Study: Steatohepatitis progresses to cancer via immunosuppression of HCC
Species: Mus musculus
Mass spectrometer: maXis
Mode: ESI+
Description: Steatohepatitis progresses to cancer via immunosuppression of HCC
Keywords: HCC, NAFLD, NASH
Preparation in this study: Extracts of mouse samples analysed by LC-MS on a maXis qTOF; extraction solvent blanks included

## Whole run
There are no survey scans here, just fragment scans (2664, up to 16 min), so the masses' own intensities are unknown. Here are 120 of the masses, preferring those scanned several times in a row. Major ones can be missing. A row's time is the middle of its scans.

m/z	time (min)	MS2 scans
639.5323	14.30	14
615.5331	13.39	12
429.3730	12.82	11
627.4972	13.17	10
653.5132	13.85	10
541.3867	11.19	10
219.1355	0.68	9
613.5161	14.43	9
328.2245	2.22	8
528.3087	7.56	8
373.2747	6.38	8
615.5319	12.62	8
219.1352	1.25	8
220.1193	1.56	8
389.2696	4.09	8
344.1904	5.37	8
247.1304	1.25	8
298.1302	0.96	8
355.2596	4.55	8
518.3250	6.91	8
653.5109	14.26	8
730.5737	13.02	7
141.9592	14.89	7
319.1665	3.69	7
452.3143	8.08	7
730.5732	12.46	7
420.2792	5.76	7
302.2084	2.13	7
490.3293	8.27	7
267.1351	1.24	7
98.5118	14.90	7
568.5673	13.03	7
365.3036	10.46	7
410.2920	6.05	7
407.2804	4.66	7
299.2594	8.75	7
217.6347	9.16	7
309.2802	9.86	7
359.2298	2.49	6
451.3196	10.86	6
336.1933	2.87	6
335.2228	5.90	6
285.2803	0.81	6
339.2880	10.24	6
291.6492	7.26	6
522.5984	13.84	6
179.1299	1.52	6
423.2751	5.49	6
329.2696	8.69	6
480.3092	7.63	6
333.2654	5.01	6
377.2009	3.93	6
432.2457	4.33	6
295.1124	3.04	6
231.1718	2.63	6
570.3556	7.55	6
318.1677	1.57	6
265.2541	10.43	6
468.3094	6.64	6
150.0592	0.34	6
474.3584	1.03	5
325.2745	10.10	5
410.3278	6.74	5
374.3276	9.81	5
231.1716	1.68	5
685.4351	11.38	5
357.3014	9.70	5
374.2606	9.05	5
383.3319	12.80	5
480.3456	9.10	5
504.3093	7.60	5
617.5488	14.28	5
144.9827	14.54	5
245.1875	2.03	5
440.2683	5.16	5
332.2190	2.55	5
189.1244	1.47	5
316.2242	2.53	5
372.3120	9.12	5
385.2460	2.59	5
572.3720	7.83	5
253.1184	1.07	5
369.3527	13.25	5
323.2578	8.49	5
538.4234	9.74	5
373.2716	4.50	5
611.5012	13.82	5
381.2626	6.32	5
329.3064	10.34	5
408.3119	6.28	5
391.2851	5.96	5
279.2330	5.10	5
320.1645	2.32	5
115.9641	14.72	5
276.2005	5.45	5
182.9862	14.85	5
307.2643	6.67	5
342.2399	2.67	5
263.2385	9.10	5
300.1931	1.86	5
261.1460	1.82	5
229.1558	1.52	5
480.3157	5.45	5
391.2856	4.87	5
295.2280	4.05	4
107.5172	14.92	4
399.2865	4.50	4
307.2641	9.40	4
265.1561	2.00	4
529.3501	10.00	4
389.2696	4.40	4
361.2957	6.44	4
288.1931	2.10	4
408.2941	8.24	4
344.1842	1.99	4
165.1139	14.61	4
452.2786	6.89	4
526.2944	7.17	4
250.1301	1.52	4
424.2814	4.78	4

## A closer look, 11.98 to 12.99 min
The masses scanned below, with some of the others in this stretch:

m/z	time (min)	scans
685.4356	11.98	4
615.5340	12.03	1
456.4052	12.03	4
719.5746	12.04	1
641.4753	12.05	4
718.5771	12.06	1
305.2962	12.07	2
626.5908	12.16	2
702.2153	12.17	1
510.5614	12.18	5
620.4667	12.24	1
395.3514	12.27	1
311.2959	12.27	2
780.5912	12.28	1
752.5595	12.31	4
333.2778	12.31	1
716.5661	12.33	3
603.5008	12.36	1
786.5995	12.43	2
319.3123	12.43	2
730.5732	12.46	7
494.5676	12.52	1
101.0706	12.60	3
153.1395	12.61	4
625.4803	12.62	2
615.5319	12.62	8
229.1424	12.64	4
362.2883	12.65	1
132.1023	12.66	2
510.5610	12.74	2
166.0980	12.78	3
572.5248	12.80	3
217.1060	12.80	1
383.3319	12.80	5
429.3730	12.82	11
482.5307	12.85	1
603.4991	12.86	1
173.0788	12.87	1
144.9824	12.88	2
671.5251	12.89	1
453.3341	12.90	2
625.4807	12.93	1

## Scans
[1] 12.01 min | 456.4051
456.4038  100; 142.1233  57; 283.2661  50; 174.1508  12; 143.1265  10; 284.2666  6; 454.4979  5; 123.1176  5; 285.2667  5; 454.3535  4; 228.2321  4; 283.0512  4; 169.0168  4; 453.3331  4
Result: Best ion formula, uncertain: C27H54NO4+. Estimated probability 0.62.
Assigned peaks:
123.1176 = C9H15+
142.1233 = C8H16NO+
174.1508 = C9H20NO2+
228.2321 = C14H30NO+
283.2661 = C18H35O2+
456.4038 = C27H54NO4+ (precursor)

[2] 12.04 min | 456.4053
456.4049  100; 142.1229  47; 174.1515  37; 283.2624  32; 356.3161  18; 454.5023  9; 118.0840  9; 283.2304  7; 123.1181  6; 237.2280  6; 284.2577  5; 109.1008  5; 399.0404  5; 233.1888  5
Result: Best ion formula, uncertain: C27H54NO4+. Estimated probability 0.61.
Assigned peaks:
109.1008 = C8H13+
123.1181 = C9H15+
142.1229 = C8H16NO+
233.1888 = C16H25O+
283.2624 = C18H35O2+
284.2577 = C17H34NO2+
356.3161 = C21H42NO3+
456.4049 = C27H54NO4+ (precursor)

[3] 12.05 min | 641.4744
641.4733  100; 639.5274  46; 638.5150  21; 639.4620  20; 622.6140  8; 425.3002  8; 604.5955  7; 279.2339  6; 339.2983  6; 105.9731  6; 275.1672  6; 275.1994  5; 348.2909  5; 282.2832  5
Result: Best ion formula, uncertain: C40H65O6+. A better scan would help confirm this.

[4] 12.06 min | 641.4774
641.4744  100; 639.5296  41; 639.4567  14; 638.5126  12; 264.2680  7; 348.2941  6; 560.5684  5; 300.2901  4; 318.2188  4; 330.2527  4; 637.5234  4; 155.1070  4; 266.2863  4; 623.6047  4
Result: Best ion formula, uncertain: C40H65O6+. A better scan would help confirm this.

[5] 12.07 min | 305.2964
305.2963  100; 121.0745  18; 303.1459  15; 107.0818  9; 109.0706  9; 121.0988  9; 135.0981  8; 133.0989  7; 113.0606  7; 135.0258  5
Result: Best ion formula, uncertain: C20H37N2+. A better scan would help confirm this.

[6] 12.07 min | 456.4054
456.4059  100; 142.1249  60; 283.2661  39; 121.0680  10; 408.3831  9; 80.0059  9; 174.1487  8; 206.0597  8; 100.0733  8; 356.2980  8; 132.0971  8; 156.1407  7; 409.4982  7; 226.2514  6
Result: Best ion formula, uncertain: C27H54NO4+.

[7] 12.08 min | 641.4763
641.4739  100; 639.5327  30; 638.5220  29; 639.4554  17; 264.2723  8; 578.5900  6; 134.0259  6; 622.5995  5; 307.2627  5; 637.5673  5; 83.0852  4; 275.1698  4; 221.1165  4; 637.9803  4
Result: Best ion formula, uncertain: C40H65O6+. A better scan would help confirm this.

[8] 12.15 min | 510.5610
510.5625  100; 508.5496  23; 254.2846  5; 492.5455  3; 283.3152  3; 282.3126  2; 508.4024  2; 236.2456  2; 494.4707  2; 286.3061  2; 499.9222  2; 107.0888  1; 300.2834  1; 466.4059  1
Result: Best ion formula, uncertain: C34H72NO+.

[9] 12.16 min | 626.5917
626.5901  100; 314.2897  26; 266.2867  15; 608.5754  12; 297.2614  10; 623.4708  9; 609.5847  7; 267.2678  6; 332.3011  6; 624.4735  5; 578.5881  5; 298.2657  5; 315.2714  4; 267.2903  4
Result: Mass differences fit CH4S to 578.5881.

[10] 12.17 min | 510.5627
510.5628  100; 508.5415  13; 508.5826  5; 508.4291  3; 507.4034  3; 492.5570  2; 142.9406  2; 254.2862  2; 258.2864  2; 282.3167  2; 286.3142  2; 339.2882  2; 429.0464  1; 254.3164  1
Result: Best ion formula, uncertain: C34H72NO+.

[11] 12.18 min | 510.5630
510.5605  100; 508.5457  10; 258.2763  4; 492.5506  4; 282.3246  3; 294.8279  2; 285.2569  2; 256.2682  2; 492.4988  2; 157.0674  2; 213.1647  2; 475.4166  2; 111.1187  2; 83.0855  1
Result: Mass differences fit H2O to 492.5506. Low-mass fragments fit 83.0855 C6H11+.

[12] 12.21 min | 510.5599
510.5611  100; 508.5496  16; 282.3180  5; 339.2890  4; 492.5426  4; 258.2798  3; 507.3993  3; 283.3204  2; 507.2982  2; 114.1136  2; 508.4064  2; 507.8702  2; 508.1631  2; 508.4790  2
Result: Tentative formulas, best first: C34H72NO+, score 0.09.

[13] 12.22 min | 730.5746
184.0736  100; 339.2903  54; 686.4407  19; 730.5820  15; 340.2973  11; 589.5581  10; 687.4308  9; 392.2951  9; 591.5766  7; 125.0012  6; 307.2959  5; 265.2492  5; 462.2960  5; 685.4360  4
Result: The ion is C41H81NO7P+. Estimated probability 1.00. Class: Glycerophospholipids.
Assigned peaks:
125.0012 = C2H6O4P+
184.0736 = C5H15NO4P+
339.2903 = C21H39O3+
462.2960 = C23H45NO6P+
589.5581 = C39H73O3+
591.5766 = C39H75O3+
730.5820 = C41H81NO7P+ (precursor)

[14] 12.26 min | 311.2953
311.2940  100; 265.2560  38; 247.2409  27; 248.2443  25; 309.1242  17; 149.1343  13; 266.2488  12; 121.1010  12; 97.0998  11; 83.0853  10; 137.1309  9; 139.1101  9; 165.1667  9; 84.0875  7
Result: The ion is C20H39O2+.

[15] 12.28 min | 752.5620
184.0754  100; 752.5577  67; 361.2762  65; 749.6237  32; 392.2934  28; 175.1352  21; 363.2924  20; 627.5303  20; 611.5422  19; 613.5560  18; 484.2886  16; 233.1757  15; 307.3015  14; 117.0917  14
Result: Best ion formula, uncertain: C41H80NNaO7P+. Estimated probability 0.86. Class: Glycerophospholipids. Another ion of the same compound would help confirm this.
Assigned peaks:
117.0917 = C6H13O2+
233.1757 = C12H25O4+
307.3015 = C21H39O+
361.2762 = C23H37O3+
363.2924 = C23H39O3+
611.5422 = C39H72NaO3+
613.5560 = C39H74NaO3+
752.5577 = C41H80NNaO7P+ (precursor)

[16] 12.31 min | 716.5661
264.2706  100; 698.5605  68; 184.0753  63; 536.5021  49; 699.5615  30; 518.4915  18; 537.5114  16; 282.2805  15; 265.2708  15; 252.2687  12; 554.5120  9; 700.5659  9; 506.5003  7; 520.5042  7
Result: Tentative: HexCer 34:1;O3 (C40H77NO9, [M+H]+). Only the total of carbons and double bonds is known.
Assigned peaks:
184.0753 = C12H10NO+
252.2687 = C17H34N+
264.2706 = C18H34N+
282.2805 = C18H36NO+
518.4915 = C34H64NO2+
698.5605 = C40H76NO8+ loss of H2O

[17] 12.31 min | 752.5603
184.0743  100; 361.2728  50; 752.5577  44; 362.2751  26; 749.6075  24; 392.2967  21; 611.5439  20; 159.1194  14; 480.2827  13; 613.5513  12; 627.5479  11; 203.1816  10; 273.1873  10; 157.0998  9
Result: The ion is C41H80NNaO7P+. Another ion of the same compound would help confirm this. Estimated probability 0.98.
Assigned peaks:
203.1816 = C15H23+
273.1873 = C18H25O2+
480.2827 = C24H44NNaO5P+
611.5439 = C39H72NaO3+
752.5577 = C41H80NNaO7P+ (precursor)

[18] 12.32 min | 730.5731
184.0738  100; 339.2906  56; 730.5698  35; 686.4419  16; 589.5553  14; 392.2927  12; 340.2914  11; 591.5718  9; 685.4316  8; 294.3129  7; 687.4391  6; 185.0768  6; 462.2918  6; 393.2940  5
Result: The ion is C41H81NO7P+. Estimated probability 1.00. Class: Glycerophospholipids.
Assigned peaks:
184.0738 = C5H15NO4P+
339.2906 = C21H39O3+
589.5553 = C39H73O3+
591.5718 = C39H75O3+

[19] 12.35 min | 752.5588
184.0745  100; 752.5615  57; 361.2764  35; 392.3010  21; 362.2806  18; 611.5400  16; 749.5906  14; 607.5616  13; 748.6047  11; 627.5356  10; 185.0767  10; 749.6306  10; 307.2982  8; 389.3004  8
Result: The ion is C41H80NNaO7P+. Estimated probability 0.96. Class: Glycerophospholipids. Another ion of the same compound would help confirm this.
Assigned peaks:
361.2764 = C23H37O3+
611.5400 = C39H72NaO3+
627.5356 = C39H72NaO4+
752.5615 = C41H80NNaO7P+ (precursor)

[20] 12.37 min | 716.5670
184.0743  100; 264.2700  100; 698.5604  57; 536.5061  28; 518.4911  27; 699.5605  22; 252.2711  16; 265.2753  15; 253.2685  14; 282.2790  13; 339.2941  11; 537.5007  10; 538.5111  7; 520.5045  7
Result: [M+H]+ of C40H77NO9. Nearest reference: HexCer 34:1;O3; the fit is partial.
Assigned peaks:
252.2711 = C17H34N+
264.2700 = C18H34N+
282.2790 = C18H36NO+
518.4911 = C34H64NO2+
536.5061 = C34H66NO3+

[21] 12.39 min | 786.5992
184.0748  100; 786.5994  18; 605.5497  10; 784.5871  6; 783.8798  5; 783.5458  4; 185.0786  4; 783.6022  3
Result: Level 3: PC 36:2 | C44H84NO8P | [M+H]+.
Assigned peaks:
605.5497 = C39H73O4+
786.5994 = C44H85NO8P+ (precursor)

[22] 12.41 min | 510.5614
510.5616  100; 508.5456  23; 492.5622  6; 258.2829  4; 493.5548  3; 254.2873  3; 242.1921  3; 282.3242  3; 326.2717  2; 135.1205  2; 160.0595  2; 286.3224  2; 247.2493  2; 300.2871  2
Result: Best ion formula, uncertain: C34H72NO+.

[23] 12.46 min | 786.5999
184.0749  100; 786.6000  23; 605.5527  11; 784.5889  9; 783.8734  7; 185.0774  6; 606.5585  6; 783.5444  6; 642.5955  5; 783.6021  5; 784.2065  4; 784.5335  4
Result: phosphatidylcholine; PC 36:2; C44H84NO8P; [M+H]+. Sum composition; the individual chains are not resolved.
Assigned peaks:
605.5527 = C39H73O4+
642.5955 = C39H81NO3P+
786.6000 = C44H85NO8P+ (precursor)

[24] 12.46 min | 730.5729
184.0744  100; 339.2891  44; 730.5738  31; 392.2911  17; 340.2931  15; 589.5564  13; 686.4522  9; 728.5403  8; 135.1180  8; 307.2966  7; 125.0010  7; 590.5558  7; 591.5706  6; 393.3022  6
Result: The ion is C41H81NO7P+. Estimated probability 1.00. Class: Glycerophospholipids.
Assigned peaks:
125.0010 = C2H6O4P+
135.1180 = C10H15+
184.0744 = C5H15NO4P+
339.2891 = C21H39O3+
392.2911 = C20H43NO4P+
393.3022 = C24H41O4+
589.5564 = C39H73O3+
590.5558 = C38H72NO3+
591.5706 = C39H75O3+
730.5738 = C41H81NO7P+ (precursor)

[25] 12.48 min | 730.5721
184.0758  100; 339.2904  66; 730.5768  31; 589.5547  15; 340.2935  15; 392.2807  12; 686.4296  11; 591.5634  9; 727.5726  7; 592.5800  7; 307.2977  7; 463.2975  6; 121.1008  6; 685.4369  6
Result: Best ion formula, uncertain: C41H81NO7P+. Estimated probability 0.58. Class: Glycerophospholipids.
Assigned peaks:
121.1008 = C9H13+
184.0758 = C12H10NO+
307.2977 = C21H39O+
339.2904 = C21H39O3+
392.2807 = C23H38NO4+
589.5547 = C39H73O3+
730.5768 = C41H81NO7P+ (precursor)

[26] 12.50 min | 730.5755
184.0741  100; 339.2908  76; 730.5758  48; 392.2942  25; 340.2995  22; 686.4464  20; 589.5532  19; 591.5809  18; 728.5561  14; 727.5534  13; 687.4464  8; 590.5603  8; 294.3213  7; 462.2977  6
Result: The ion is C41H81NO7P+. Estimated probability 0.97.
Assigned peaks:
184.0741 = C5H15NO4P+
339.2908 = C21H39O3+
340.2995 = C24H38N+
462.2977 = C23H45NO6P+
589.5532 = C39H73O3+
590.5603 = C35H77NO3P+
730.5758 = C41H81NO7P+ (precursor)

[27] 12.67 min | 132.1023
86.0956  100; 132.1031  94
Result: C6H14NO2+; most likely C6H13NO2 as [M+H]+. No structure assigned. Estimated probability 0.97.
Assigned peaks:
86.0956 = C5H12N+ loss of CH2O2
132.1031 = C6H14NO2+ (precursor)
Ranked candidates for C6H13NO2 [M+H]+:
0.26 Isoleucine, CCC(C)C(N)C(=O)O
0.06 Leucine, CC(C)CC(N)C(=O)O
0.68 other

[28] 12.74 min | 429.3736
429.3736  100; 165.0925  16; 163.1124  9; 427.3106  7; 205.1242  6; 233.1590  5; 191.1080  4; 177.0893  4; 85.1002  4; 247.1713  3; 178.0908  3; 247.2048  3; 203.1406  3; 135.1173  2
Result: The ion is C29H49O2+. Estimated probability 0.96.
Assigned peaks:
85.1002 = C6H13+
135.1173 = C10H15+
163.1124 = C11H15O+
165.0925 = C10H13O2+
191.1080 = C12H15O2+
205.1242 = C13H17O2+
247.1713 = C16H23O2+
247.2048 = C17H27O+
429.3736 = C29H49O2+ (precursor)

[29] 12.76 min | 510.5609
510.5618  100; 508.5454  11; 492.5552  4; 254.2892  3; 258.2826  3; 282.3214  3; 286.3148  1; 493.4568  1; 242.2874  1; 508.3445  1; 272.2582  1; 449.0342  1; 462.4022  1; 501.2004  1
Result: Best ion formula, uncertain: C34H72NO+.

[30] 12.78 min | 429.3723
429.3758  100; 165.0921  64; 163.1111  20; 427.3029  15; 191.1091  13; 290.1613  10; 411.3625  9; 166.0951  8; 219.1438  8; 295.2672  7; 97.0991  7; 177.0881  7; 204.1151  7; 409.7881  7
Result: The ion is C29H49O2+. Estimated probability 0.96.
Assigned peaks:
163.1111 = C11H15O+
165.0921 = C10H13O2+
411.3625 = C29H47O+ loss of H2O
429.3758 = C29H49O2+ (precursor)

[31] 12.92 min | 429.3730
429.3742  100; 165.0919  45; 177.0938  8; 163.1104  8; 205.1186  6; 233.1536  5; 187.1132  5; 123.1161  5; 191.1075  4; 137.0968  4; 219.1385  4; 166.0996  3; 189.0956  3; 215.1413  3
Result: The ion is C29H49O2+. Estimated probability 0.99. Class: Prenol lipids.
Assigned peaks:
123.1161 = C9H15+
137.0968 = C9H13O+
165.0919 = C10H13O2+
187.1132 = C13H15O+
191.1075 = C12H15O2+
219.1385 = C14H19O2+
233.1536 = C15H21O2+
429.3742 = C29H49O2+ (precursor)
Ranked candidates:
0.12 Cc1c(C)c2c(c(C)c1O)C=CC(C)(CCCC(C)CCCC(C)CCCC(C)C)O2 as [M+H]+
0.09 Tocopherylquinone, CC1=C(C)C(=O)C(CCC(C)(O)CCCC(C)CCCC(C)CCCC(C)C)=C(C)C1=O as [M+H-H2O]+
0.04 Cc1c(C)c2c(c(C)c1O)CCC(C)(CCCC(C)CCCC(C)CCCC(C)(C)O)O2 as [M+H-H2O]+
0.03 13-hydroxy-alpha-tocopherol, Cc1c(C)c2c(c(C)c1O)CCC(C)(CCCC(C)CCCC(C)CCCC(C)CO)O2 as [M+H-H2O]+
0.72 other

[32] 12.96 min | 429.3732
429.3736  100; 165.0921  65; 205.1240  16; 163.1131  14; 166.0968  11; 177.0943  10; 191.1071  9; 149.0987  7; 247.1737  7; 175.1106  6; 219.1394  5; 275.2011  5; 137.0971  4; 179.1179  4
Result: The ion is C29H49O2+. Estimated probability 0.96. Class: Prenol lipids.
Assigned peaks:
137.0971 = C9H13O+
163.1131 = C11H15O+
165.0921 = C10H13O2+
175.1106 = C12H15O+
191.1071 = C12H15O2+
205.1240 = C13H17O2+
219.1394 = C14H19O2+
275.2011 = C18H27O2+
429.3736 = C29H49O2+ (precursor)

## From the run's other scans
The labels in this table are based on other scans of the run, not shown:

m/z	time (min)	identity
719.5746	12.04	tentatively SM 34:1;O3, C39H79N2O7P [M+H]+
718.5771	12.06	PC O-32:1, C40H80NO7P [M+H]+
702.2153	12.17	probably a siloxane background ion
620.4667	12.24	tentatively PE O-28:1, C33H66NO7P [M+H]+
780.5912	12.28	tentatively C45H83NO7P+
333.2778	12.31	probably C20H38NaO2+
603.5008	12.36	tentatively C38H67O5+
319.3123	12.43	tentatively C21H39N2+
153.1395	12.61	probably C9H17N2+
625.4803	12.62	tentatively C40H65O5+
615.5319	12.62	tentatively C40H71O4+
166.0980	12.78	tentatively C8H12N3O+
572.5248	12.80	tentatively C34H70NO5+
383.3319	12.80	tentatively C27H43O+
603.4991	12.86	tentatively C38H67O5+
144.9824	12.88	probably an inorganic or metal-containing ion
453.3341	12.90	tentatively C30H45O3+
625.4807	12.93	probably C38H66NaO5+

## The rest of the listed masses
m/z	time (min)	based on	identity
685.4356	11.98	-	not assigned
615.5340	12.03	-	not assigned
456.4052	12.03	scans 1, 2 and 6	tentatively C27H54NO4+
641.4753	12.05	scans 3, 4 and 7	tentatively C40H65O6+
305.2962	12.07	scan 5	tentatively C20H37N2+
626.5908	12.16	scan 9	not assigned
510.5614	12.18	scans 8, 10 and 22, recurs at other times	tentatively C34H72NO+ (perhaps background, or a peak's tail)
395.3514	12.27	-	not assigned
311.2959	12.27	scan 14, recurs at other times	probably C20H39O2+ (perhaps background, or a peak's tail)
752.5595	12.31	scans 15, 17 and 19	tentatively C41H80NNaO7P+
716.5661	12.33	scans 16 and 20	tentatively HexCer 34:1;O3 or an isomer, C40H77NO9 [M+H]+
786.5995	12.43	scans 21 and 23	PC 36:2, C44H84NO8P [M+H]+
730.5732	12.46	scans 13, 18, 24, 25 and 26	C41H81NO7P+
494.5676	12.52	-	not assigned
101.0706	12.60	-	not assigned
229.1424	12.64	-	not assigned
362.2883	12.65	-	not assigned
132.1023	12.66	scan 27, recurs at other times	probably C6H13NO2 [M+H]+ (perhaps background, or a peak's tail)
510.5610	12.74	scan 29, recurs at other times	tentatively C34H72NO+ (perhaps background, or a peak's tail)
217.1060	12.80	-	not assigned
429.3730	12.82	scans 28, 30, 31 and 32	C29H49O2+
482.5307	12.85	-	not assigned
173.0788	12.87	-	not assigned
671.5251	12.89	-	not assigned